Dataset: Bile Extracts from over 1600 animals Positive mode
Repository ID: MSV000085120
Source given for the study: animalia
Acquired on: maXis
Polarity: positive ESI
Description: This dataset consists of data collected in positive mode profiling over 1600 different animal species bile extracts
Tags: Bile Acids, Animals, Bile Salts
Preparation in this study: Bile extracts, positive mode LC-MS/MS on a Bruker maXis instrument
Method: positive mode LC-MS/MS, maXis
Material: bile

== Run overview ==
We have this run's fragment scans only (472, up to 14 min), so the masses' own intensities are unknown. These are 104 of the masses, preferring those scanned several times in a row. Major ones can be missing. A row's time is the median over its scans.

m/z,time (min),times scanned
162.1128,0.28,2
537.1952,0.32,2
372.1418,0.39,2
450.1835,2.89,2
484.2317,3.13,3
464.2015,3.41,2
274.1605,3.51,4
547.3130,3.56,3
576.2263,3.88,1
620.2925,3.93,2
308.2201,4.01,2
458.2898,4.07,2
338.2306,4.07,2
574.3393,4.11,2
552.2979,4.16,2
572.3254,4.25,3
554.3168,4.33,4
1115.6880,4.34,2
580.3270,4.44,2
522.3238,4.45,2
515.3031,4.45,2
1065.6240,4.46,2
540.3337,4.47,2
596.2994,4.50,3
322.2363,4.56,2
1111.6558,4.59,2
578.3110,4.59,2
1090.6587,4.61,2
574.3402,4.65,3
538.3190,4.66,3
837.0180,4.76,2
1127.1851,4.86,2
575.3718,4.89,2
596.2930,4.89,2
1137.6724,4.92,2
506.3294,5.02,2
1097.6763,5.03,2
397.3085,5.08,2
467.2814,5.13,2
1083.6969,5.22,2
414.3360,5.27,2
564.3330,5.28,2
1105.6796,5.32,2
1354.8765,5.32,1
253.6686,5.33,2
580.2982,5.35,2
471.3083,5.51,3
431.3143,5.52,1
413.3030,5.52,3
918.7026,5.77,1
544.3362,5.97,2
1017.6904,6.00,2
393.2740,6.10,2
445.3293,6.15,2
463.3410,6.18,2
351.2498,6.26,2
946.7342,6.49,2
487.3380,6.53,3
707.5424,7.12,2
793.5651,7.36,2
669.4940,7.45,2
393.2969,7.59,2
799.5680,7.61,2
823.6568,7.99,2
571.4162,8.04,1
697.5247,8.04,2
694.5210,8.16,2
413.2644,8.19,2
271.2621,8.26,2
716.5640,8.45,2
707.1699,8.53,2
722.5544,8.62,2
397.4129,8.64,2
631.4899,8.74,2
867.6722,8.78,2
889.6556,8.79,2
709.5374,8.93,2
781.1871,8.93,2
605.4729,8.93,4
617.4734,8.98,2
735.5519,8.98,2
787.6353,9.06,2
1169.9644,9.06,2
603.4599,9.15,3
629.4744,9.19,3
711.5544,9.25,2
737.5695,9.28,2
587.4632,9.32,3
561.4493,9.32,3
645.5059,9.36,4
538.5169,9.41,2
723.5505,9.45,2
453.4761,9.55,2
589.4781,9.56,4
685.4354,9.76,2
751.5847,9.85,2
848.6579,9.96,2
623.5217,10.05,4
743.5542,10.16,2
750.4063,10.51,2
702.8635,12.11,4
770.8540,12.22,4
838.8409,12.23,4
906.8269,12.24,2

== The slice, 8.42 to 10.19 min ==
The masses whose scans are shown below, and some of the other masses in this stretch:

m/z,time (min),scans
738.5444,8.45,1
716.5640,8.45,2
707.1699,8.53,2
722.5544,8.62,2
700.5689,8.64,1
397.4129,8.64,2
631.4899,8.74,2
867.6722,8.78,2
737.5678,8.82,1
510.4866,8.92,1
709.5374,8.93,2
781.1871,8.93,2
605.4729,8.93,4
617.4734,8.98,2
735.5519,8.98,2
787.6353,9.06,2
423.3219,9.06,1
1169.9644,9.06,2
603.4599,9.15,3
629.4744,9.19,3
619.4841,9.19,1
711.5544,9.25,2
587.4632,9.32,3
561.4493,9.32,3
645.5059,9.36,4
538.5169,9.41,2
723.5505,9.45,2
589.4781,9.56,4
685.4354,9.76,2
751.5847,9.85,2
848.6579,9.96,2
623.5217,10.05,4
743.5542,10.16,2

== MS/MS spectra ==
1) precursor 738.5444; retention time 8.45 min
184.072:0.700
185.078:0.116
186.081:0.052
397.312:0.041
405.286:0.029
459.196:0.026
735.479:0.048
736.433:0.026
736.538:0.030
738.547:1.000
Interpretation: Level 3: PC O-34:5 | C42H76NO7P | [M+H]+.
Peaks: 738.547 = C42H77NO7P+ precursor; 397.312 = C27H41O2+

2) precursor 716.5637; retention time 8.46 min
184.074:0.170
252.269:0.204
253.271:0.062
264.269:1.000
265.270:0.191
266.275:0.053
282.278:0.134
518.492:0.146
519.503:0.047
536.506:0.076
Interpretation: C40H78NO9+; most likely C40H77NO9 as [M+H]+. No structure assigned. Class: Sphingolipids.
Peaks: 536.506 = C34H66NO3+ (loss of C6H12O6); 518.492 = C34H64NO2+ (loss of C6H14O7); 282.278 = C18H36NO+; 264.269 = C18H34N+; 252.269 = C17H34N+

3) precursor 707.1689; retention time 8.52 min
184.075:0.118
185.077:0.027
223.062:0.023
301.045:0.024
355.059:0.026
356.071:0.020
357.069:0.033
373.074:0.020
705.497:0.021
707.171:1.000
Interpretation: Likely siloxane background ion. This scan alone may not settle the call.

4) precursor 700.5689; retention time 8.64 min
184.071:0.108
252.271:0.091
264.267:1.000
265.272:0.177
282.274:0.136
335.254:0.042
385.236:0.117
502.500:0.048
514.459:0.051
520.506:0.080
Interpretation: [M+H]+ of HexCer 18:1;O2/16:0, C40H77NO8 (rule-based lipid annotation).
Peaks: 520.506 = C34H66NO2+ (loss of C6H12O6); 502.500 = C34H64NO+ (loss of C6H14O7); 385.236 = C24H33O4+; 264.267 = C18H34N+

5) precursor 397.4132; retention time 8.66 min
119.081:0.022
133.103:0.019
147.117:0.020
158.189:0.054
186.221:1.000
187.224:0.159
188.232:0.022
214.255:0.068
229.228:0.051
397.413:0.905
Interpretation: [M+H]+ of C25H52N2O; a weak lead is 1,3-didodecylurea, CCCCCCCCCCCCNC(=O)NCCCCCCCCCCCC or something close to it.
Peaks: 397.413 = C25H53N2O+ precursor; 229.228 = C13H29N2O+ (loss of C12H24); 214.255 = C14H32N+ (loss of C11H21NO); 186.221 = C12H28N+; 158.189 = C10H24N+

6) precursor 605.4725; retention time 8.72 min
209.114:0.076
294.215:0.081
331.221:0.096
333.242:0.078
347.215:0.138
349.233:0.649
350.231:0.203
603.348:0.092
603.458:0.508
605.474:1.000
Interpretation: Ion formula probably C35H66NaO6+. This scan alone may not settle the call.
Peaks: 605.474 = C35H66NaO6+ precursor; 349.233 = C19H34NaO4+; 333.242 = C19H34NaO3+; 331.221 = C19H32NaO3+; 209.114 = C10H18NaO3+

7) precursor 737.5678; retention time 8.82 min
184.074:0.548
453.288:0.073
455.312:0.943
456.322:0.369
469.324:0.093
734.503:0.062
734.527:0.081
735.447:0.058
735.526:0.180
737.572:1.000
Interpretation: Formula candidates: C42H77N2O8+, score 0.22.

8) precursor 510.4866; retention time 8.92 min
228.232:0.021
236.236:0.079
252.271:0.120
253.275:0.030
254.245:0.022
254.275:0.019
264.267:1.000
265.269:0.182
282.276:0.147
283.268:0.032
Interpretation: The fragments point to ceramide: Cer 18:1;O2/14:0, C32H63NO3, [M+H]+.
Peaks: 264.267 = C18H34N+; 236.236 = C16H30N+

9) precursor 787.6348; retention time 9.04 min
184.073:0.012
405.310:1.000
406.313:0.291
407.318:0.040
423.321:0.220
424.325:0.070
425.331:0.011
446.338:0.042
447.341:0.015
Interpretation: Ion formula C54H84NaO2+; adduct and structure open.
Peaks: 405.310 = C27H42NaO+

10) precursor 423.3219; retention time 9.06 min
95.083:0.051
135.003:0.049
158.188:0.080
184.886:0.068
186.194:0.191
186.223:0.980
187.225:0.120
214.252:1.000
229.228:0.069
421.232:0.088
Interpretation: Formula candidates: C24H43N2O4+, score 0.13.

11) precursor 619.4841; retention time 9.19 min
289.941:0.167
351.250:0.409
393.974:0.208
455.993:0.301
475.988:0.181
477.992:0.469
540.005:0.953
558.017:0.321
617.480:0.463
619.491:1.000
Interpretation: Ion formula probably C36H68NaO6+. This spectrum alone may not be enough to confirm it. Much of the strong signal is not assigned to this ion.

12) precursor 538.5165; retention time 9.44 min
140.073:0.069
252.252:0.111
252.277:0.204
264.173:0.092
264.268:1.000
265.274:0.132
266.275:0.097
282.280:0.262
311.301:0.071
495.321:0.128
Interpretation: Fragments are those of a ceramide. Mass fits Cer 18:1;O2/16:0, C34H67NO3, as [M+H]+. Double-bond positions are not determined.
Peaks: 282.280 = C18H36NO+; 264.268 = C18H34N+

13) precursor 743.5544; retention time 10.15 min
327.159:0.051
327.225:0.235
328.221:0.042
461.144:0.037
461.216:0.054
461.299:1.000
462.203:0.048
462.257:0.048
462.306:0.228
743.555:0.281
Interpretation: Ion formula probably C42H80O8P+. This ion alone may not settle the call.
Peaks: 743.555 = C42H80O8P+ precursor; 461.299 = C24H46O6P+

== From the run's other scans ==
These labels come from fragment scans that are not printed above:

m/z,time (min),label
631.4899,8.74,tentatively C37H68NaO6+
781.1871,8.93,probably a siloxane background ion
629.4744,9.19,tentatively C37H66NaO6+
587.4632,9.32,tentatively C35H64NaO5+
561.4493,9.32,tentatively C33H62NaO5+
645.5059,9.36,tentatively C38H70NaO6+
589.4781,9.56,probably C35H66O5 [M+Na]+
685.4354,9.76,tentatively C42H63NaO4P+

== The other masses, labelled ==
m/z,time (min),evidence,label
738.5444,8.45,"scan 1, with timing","PC O-34:5, C42H76NO7P [M+H]+, though it may just be [M+Na]+ of the molecule that gives 716.5640 (C40H77NO9)"
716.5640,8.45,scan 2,probably C40H77NO9 [M+H]+
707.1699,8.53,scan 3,probably a siloxane background ion
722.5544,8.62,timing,probably [M+Na]+ of the molecule that gives 700.5689 (HexCer 18:1;O2/16:0)
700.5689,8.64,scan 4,"HexCer 18:1;O2/16:0, C40H77NO8 [M+H]+"
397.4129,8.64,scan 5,"tentatively 1,3-didodecylurea or an isomer, C25H52N2O [M+H]+, usually a lab contaminant"
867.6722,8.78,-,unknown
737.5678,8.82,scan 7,unknown
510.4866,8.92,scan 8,"Cer 18:1;O2/14:0, C32H63NO3 [M+H]+"
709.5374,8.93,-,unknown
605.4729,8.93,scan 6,tentatively C35H66NaO6+
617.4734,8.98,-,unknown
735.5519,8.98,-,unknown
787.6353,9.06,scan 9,C54H84NaO2+
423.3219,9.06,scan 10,unknown
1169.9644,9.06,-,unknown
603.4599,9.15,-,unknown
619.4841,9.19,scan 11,tentatively C36H68NaO6+ (the spectrum may be mixed)
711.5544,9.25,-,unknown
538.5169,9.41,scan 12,"Cer 18:1;O2/16:0, C34H67NO3 [M+H]+"
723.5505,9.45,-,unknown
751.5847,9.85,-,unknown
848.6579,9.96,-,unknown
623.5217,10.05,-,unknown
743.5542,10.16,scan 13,tentatively C42H80O8P+

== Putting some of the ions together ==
- At 8.64 min, 2 masses probably come from one molecule, HexCer 18:1;O2/16:0 (C40H77NO8): 700.5689 [M+H]+ and 722.5544 [M+Na]+.